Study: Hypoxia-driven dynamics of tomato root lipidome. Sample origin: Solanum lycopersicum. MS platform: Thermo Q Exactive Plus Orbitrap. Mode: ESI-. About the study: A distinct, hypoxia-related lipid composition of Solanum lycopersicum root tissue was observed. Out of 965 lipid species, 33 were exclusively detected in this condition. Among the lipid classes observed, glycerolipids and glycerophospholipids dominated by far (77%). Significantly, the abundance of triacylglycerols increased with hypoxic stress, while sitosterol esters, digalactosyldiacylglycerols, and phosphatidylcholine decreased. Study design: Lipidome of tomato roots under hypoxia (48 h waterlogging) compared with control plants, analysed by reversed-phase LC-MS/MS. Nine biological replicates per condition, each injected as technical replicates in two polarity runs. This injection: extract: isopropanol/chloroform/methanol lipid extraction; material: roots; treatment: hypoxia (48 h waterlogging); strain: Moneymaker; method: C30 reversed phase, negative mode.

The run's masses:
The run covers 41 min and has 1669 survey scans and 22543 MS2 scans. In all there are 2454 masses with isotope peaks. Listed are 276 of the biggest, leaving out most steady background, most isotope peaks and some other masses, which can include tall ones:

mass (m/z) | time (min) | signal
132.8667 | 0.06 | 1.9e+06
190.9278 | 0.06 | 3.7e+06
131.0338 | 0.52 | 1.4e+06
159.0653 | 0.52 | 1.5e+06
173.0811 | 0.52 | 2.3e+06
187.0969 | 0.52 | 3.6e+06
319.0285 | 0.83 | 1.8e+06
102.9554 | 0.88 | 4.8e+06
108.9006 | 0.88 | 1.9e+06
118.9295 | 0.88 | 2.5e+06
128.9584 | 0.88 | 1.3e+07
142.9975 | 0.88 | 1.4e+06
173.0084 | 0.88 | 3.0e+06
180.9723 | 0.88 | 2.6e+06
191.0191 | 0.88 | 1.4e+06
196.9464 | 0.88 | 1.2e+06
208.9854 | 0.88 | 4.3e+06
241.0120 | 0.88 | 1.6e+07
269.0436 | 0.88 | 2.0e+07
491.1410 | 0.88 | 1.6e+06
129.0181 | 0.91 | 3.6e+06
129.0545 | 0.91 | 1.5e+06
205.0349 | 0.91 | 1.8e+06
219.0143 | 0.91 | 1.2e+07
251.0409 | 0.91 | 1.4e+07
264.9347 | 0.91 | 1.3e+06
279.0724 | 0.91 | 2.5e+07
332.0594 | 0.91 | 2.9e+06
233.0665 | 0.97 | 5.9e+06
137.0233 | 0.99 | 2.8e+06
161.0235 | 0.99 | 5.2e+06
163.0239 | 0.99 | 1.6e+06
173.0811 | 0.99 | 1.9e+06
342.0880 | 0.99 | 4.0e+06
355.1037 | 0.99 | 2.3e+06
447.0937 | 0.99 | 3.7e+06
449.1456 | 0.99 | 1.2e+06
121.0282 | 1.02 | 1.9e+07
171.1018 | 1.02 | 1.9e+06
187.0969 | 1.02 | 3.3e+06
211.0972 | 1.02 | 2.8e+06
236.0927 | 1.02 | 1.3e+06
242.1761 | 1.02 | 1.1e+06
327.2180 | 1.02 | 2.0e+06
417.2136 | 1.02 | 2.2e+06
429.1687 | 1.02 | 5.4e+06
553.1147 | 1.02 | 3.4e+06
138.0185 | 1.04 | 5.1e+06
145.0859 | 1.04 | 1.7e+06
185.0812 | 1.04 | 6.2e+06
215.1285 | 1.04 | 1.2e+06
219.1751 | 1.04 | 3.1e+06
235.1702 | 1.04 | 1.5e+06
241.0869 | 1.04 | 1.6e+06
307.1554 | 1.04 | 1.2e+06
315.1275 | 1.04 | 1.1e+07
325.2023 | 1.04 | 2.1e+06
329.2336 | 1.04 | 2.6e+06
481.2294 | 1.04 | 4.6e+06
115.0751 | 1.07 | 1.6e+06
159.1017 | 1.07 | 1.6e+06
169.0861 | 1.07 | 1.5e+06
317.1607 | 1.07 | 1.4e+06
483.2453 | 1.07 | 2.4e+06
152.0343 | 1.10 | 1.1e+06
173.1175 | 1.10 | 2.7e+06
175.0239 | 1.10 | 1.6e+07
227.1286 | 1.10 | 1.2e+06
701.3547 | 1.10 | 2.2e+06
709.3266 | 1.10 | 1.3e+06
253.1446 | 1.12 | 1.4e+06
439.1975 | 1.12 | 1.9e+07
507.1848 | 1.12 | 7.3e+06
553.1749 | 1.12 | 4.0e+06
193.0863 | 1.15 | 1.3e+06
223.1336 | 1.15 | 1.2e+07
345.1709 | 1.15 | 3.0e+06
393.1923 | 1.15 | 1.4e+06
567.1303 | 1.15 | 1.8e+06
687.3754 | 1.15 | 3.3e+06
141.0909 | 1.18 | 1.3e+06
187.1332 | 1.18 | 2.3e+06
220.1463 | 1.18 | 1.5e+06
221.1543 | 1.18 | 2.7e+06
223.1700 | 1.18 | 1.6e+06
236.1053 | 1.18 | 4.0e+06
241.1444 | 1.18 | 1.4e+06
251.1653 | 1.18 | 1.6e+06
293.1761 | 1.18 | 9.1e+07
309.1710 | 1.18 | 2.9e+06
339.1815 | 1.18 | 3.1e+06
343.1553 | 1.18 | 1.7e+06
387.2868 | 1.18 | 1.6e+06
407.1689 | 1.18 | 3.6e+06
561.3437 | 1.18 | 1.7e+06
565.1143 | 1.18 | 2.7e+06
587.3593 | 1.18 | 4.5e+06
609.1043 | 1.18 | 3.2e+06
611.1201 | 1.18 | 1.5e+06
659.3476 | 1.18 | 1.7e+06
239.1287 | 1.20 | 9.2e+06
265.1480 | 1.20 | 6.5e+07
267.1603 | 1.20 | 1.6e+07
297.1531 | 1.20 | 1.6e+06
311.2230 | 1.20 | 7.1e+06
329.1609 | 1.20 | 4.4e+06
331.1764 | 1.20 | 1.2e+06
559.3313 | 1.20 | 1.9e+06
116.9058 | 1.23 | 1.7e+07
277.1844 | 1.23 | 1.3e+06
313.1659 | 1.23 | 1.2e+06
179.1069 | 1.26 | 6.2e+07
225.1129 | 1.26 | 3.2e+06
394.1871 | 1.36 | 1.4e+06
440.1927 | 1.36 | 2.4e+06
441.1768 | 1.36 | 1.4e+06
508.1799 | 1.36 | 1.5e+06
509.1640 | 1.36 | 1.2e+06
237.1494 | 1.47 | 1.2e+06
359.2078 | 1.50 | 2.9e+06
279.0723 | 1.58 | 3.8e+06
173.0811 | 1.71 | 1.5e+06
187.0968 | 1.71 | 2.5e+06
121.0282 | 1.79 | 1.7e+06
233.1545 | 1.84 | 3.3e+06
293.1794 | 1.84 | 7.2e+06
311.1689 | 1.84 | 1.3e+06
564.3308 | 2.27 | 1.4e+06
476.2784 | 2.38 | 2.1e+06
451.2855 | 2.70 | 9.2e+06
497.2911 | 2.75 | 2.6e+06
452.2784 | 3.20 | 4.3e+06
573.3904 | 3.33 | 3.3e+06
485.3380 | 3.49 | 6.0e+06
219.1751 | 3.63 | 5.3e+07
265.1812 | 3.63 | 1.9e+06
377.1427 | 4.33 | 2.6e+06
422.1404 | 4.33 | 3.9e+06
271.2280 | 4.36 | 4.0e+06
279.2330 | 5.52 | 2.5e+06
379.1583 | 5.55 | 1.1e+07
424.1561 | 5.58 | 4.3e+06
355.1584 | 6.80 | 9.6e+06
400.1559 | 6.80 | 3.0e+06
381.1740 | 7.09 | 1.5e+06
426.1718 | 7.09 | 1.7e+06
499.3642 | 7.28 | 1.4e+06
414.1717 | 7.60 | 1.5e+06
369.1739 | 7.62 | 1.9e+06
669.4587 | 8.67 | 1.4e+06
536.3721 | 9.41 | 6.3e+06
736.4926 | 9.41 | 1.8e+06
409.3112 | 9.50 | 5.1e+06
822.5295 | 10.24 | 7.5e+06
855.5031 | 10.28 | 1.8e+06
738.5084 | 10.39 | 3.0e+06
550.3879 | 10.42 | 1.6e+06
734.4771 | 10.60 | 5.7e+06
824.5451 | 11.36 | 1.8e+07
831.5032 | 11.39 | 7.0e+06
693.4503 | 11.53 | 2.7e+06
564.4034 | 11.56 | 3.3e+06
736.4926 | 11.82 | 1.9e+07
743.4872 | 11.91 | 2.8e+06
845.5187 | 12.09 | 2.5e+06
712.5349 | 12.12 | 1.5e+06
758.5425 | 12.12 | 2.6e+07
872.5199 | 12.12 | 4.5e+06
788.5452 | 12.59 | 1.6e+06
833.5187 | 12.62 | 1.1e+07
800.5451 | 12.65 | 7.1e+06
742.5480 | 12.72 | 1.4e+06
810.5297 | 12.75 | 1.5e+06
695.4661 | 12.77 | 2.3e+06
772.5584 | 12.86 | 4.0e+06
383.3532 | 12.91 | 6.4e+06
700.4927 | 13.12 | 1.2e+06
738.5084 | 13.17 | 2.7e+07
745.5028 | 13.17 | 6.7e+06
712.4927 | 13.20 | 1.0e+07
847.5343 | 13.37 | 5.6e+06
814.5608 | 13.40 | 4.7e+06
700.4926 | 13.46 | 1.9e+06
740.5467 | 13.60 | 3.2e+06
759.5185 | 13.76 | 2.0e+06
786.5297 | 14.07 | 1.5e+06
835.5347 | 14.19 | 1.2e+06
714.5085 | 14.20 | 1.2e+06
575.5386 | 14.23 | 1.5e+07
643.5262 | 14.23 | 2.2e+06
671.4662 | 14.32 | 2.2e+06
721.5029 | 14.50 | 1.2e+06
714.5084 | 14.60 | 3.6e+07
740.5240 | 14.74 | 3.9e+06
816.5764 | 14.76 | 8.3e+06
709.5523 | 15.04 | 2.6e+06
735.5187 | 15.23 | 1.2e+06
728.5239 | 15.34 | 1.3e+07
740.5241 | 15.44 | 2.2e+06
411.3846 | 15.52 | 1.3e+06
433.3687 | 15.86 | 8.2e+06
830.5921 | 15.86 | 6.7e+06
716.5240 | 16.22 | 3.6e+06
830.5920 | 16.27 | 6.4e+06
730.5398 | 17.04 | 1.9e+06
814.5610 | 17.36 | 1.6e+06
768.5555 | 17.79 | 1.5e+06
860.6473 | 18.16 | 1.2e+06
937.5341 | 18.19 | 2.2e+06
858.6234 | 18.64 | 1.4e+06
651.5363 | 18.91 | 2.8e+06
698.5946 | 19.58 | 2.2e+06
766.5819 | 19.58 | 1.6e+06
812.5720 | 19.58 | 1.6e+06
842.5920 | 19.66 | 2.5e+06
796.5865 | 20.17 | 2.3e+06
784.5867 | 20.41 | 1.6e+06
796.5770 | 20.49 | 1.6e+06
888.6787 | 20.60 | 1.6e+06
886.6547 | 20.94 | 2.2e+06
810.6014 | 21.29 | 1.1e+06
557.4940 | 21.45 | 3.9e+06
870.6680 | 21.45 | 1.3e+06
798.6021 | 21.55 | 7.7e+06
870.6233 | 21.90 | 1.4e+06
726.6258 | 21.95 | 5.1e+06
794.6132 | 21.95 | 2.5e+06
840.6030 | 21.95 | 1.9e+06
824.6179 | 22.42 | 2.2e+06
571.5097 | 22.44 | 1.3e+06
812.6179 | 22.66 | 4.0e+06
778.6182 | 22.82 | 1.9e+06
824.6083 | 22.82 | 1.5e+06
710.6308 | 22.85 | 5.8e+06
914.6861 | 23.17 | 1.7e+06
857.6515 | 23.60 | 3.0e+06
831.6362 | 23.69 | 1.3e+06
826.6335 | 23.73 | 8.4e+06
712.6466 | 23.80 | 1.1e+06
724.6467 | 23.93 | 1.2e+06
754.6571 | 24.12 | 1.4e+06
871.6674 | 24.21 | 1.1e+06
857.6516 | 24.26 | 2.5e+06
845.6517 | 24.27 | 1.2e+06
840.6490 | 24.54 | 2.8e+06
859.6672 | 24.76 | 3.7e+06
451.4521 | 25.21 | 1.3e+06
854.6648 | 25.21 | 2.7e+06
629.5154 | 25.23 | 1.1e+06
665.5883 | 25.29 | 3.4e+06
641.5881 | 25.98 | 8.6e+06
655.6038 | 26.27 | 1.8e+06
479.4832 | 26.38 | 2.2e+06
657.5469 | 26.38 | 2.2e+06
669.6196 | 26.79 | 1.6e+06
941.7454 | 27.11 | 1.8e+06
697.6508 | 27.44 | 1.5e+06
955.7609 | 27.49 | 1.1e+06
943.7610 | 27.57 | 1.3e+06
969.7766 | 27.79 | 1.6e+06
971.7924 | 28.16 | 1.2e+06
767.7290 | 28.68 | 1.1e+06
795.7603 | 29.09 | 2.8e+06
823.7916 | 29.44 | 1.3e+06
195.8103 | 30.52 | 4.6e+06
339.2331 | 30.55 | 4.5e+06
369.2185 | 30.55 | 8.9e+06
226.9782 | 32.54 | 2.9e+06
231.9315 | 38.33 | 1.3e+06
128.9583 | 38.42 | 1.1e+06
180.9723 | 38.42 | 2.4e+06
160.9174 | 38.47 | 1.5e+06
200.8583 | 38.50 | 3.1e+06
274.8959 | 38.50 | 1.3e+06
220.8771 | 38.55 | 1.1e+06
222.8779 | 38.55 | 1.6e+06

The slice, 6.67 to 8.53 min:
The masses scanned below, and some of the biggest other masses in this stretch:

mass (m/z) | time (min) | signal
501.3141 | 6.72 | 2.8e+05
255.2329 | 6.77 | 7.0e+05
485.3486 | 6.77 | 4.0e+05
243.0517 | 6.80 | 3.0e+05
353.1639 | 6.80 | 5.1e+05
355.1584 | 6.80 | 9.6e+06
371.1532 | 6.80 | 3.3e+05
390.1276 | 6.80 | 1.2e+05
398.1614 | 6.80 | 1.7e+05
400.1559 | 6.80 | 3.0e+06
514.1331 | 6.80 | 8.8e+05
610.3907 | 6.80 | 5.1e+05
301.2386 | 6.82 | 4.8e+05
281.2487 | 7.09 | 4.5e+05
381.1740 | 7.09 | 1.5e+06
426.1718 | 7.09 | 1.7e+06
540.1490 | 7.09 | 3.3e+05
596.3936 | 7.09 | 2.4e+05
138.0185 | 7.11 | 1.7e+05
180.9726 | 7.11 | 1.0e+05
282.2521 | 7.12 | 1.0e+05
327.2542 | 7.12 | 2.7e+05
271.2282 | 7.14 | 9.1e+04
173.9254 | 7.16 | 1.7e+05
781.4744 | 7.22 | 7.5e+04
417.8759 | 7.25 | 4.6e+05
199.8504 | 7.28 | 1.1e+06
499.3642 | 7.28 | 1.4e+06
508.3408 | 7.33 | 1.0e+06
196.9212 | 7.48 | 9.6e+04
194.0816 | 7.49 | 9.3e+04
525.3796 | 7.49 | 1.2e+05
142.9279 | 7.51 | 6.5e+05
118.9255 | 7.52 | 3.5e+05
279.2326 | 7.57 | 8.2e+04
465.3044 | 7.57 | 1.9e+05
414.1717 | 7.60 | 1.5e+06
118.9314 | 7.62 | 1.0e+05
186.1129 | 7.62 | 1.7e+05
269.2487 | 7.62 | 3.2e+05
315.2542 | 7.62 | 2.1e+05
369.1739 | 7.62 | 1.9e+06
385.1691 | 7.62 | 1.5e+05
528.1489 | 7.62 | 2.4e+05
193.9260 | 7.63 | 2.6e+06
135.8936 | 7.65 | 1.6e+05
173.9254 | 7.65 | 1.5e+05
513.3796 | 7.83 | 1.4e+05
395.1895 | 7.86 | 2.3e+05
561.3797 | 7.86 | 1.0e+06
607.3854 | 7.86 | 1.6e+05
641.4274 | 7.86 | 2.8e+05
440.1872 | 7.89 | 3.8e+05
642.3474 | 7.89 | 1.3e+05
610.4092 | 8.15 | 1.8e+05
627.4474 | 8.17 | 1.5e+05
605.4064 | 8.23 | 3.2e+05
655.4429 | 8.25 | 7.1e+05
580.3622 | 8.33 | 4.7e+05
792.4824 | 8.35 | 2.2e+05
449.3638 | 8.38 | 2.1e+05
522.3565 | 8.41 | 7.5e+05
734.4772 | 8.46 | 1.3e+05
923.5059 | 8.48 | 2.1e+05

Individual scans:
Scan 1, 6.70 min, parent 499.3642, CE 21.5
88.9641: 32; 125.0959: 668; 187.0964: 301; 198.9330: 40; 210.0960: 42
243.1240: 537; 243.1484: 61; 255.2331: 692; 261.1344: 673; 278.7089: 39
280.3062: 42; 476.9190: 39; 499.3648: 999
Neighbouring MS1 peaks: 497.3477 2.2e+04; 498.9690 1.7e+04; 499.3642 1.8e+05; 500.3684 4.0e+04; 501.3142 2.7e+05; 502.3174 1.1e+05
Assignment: Ion formula probably C28H51O7-. A better scan would help confirm this.
Peaks:
  243.1240 C12H19O5-
  255.2331 C16H31O2-
  261.1344 C12H21O6-
  499.3648 precursor

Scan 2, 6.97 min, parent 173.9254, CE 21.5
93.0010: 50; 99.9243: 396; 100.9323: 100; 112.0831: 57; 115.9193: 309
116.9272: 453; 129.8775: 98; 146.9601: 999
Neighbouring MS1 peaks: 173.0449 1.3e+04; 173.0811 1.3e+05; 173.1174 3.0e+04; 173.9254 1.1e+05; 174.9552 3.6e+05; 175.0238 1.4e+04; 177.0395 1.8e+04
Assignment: Likely inorganic or metal-containing ion.

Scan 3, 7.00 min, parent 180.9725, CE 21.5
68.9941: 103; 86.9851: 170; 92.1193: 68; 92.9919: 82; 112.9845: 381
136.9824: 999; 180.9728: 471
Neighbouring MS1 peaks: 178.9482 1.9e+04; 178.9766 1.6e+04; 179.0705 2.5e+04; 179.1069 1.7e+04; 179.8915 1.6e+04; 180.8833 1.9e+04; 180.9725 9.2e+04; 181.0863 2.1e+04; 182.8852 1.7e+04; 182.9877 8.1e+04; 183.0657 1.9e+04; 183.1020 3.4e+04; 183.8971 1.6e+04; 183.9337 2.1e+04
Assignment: Likely inorganic or metal-containing ion.

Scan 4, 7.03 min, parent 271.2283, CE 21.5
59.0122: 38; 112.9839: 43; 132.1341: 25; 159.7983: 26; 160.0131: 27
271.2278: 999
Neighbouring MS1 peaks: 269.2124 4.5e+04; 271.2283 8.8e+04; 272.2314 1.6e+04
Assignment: Ion formula probably C16H31O3-. A better scan would help confirm this.

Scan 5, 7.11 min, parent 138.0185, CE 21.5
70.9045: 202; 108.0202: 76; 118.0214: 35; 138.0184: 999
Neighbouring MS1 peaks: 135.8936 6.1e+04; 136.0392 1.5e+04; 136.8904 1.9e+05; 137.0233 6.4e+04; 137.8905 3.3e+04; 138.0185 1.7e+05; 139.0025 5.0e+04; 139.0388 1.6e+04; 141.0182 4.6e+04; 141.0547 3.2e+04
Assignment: Likely inorganic or metal-containing ion. A better scan would help confirm this.

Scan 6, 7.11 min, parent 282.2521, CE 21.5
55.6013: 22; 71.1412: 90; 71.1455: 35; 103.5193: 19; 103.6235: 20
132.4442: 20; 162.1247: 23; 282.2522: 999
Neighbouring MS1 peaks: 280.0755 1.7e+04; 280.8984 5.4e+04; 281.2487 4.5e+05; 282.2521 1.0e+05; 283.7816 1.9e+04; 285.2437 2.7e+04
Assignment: Ion formula probably C18H33O2-. What was isolated is the M+1 isotope of that ion.

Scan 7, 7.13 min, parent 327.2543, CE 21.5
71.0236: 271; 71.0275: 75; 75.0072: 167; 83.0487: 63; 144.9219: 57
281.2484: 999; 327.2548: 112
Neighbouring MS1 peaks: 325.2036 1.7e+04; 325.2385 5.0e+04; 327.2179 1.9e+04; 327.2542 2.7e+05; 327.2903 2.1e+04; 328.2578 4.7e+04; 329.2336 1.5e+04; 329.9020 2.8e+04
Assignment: The ion is C19H35O4-. Class: Fatty Acyls.
Peaks:
  281.2484 C18H33O2- (CH2O2 lost)
  327.2548 precursor

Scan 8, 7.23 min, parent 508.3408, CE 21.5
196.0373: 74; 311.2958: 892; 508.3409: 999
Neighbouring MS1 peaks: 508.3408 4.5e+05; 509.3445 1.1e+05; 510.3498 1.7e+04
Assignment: Likely the lipid LPE 20:0 (C25H52NO7P, [M-H]-).
Peaks:
  196.0373 C5H11NO5P-
  311.2958 C20H39O2-
  508.3409 precursor

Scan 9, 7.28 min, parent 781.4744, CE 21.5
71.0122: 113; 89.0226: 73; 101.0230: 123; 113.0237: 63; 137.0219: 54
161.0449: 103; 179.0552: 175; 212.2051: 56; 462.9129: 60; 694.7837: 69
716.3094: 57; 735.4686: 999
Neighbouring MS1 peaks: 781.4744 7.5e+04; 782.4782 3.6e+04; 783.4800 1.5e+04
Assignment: The ion is C42H69O13-. Class: Steroids and steroid derivatives.
Peaks:
  113.0237 C5H5O3-
  161.0449 C6H9O5-
  179.0552 C6H11O6-
  735.4686 C41H67O11- (CH2O2 lost)

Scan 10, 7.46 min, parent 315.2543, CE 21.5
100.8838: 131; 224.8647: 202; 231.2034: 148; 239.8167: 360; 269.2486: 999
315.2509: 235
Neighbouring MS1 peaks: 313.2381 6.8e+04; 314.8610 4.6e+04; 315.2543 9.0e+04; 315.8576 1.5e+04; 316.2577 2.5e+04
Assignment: The ion is C18H35O4-. Class: Fatty Acyls.
Peaks:
  269.2486 C17H33O2- (CH2O2 lost)
  315.2509 precursor

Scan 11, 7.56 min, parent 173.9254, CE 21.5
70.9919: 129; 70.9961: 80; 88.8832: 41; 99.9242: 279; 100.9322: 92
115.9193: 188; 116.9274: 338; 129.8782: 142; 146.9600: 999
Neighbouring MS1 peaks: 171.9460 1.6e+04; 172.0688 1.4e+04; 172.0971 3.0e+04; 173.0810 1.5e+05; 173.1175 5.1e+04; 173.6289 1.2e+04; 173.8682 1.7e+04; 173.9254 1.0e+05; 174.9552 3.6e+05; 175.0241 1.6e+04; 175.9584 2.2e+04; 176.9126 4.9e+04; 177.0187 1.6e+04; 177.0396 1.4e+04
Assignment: Likely inorganic or metal-containing ion.

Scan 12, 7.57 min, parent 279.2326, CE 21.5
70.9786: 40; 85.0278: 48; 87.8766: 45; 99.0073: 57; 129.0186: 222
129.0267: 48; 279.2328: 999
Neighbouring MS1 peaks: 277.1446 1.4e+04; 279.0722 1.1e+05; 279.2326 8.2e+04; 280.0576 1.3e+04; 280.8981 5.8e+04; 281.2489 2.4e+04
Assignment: Ion formula probably C18H31O2-. The spectrum may be mixed.

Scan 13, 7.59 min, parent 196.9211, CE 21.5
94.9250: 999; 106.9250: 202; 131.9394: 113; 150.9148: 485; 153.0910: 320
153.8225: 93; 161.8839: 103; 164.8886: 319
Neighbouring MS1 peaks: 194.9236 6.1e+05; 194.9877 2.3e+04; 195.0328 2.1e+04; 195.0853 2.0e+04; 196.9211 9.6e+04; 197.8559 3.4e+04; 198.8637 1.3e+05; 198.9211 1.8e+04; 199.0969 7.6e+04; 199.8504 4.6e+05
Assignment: Likely inorganic or metal-containing ion.

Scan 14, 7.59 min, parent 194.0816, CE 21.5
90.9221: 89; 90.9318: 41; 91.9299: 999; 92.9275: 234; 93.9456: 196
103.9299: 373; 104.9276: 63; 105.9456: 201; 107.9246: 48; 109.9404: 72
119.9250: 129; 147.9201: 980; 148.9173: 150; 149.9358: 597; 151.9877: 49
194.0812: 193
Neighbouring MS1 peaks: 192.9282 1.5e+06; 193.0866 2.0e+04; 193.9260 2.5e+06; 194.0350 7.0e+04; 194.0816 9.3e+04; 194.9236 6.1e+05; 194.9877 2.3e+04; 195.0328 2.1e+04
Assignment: Likely inorganic or metal-containing ion. The spectrum may be mixed.

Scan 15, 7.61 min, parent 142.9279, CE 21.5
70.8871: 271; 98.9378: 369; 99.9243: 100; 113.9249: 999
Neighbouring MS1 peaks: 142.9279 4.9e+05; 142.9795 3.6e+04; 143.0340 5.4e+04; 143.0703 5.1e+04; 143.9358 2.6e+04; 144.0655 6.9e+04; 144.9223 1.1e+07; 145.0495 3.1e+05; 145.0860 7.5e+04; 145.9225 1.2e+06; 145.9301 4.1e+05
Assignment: Likely inorganic or metal-containing ion.

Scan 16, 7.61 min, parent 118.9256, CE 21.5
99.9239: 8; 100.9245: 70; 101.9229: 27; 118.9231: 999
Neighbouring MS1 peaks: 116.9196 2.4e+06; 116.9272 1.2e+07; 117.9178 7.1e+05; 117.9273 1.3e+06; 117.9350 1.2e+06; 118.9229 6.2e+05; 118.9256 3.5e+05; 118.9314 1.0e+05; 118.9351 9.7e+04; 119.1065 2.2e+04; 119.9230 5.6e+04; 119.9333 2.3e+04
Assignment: Likely inorganic or metal-containing ion.

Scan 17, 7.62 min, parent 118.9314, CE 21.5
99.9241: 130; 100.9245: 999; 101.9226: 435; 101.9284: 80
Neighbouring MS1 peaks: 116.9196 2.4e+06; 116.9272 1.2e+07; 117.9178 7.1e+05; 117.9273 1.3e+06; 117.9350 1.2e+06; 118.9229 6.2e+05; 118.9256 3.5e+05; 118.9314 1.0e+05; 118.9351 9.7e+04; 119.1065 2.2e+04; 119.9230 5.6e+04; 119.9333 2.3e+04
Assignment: Likely inorganic or metal-containing ion. The spectrum may be mixed.

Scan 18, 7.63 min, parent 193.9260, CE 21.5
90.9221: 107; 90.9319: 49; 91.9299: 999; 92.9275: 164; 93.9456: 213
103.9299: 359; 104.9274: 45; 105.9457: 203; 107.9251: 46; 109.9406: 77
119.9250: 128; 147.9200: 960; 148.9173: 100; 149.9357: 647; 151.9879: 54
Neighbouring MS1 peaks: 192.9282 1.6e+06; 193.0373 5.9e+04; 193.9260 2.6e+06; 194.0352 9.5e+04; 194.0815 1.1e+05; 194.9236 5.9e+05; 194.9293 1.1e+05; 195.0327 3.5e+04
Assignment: Likely inorganic or metal-containing ion.

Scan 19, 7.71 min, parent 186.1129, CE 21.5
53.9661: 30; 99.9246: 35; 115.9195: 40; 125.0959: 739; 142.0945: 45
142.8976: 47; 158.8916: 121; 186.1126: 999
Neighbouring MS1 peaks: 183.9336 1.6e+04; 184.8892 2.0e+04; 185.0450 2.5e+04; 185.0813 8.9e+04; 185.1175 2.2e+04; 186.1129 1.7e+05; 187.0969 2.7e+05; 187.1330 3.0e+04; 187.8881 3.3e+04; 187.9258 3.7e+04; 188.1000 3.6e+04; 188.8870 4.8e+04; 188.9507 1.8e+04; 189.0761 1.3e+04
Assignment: Ion formula probably C9H16NO3-. A better scan would help confirm this.

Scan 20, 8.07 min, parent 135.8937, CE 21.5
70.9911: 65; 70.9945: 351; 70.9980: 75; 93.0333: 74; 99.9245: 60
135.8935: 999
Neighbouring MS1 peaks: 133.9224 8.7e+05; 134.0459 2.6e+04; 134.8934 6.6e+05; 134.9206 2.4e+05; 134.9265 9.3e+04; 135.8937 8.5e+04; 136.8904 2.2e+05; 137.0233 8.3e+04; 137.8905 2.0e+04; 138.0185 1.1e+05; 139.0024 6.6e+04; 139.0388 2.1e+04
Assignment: Likely inorganic or metal-containing ion. A better scan would help confirm this.

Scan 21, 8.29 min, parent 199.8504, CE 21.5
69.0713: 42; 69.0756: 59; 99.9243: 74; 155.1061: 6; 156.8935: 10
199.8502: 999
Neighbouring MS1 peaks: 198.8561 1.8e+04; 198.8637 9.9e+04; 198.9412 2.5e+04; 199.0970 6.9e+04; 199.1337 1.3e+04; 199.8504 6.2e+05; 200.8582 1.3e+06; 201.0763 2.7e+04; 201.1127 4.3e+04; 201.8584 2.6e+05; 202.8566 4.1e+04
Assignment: Likely inorganic or metal-containing ion. A better scan would help confirm this.

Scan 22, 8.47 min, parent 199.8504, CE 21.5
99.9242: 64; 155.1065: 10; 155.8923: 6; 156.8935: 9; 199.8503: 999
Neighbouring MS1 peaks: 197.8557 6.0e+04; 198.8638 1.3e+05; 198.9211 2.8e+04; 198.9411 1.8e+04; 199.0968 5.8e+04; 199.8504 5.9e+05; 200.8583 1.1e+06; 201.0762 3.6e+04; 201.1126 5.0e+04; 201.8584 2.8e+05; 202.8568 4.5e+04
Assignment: Likely inorganic or metal-containing ion.

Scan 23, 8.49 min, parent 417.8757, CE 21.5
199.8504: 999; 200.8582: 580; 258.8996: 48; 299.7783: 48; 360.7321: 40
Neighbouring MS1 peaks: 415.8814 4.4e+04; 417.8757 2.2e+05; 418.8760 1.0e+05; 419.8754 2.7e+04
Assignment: Likely inorganic or metal-containing ion.

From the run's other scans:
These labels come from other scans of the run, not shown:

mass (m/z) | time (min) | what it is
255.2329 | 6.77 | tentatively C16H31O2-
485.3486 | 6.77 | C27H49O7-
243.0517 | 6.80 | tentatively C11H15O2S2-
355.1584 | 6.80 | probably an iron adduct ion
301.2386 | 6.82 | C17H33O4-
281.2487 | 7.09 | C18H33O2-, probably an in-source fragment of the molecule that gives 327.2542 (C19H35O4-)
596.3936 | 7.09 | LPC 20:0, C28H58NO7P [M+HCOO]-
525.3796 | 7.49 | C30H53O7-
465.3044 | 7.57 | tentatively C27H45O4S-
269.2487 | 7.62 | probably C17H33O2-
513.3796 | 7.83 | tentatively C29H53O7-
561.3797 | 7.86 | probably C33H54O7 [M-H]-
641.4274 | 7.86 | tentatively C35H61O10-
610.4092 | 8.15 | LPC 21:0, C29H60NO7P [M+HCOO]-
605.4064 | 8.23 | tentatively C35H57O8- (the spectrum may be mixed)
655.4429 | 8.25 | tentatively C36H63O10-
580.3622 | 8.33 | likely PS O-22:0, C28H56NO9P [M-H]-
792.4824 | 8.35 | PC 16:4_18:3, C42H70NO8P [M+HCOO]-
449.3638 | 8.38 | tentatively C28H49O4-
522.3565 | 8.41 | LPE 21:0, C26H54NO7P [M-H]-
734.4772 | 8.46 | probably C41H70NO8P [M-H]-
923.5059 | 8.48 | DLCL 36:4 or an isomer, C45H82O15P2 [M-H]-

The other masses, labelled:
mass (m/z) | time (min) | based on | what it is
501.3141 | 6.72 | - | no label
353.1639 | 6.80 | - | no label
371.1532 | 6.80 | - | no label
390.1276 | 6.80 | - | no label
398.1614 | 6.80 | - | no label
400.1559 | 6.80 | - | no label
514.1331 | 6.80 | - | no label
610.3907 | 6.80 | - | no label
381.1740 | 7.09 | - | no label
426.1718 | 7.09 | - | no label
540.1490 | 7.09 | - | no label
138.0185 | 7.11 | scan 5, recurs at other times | probably an inorganic or metal-containing ion (perhaps background, or a peak's tail)
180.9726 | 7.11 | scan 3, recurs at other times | probably an inorganic or metal-containing ion (perhaps background, or a peak's tail)
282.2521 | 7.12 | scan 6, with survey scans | probably an isotope peak of 281.2487
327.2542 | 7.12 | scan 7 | C19H35O4-
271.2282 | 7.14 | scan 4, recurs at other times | tentatively C16H31O3- (perhaps background, or a peak's tail)
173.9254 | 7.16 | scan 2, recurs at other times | probably an inorganic or metal-containing ion (perhaps background, or a peak's tail)
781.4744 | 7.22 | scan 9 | C42H69O13-
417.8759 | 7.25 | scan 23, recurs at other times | probably an inorganic or metal-containing ion (perhaps background, or a peak's tail)
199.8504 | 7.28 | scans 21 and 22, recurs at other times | probably an inorganic or metal-containing ion (perhaps background, or a peak's tail)
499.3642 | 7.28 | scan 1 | tentatively C28H51O7-
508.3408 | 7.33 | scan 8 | likely LPE 20:0, C25H52NO7P [M-H]-
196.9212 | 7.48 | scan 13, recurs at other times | probably an inorganic or metal-containing ion (perhaps background, or a peak's tail)
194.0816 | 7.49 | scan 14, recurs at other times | probably an inorganic or metal-containing ion (perhaps background, or a peak's tail)
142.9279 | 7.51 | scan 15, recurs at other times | probably an inorganic or metal-containing ion (perhaps background, or a peak's tail)
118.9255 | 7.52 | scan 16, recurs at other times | probably an inorganic or metal-containing ion (perhaps background, or a peak's tail)
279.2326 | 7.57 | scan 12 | tentatively C18H31O2- (the spectrum may be mixed)
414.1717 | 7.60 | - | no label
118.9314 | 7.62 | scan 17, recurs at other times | probably an inorganic or metal-containing ion (perhaps background, or a peak's tail)
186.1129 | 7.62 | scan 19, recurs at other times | tentatively C9H16NO3- (perhaps background, or a peak's tail)
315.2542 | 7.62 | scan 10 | C18H35O4-
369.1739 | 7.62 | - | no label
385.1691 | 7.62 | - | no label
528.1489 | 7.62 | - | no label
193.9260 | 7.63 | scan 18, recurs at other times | probably an inorganic or metal-containing ion (perhaps background, or a peak's tail)
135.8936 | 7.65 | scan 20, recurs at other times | probably an inorganic or metal-containing ion (perhaps background, or a peak's tail)
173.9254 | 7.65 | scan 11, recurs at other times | probably an inorganic or metal-containing ion (perhaps background, or a peak's tail)
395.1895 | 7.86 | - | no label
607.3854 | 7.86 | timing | probably [M+HCOO]- of the molecule that gives 561.3797 (C33H54O7)
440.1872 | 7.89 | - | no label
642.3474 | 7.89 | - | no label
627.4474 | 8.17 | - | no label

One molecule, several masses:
- At 7.86 min, 2 masses probably come from one molecule, C33H54O7: 561.3797 [M-H]- and 607.3854 [M+HCOO]-.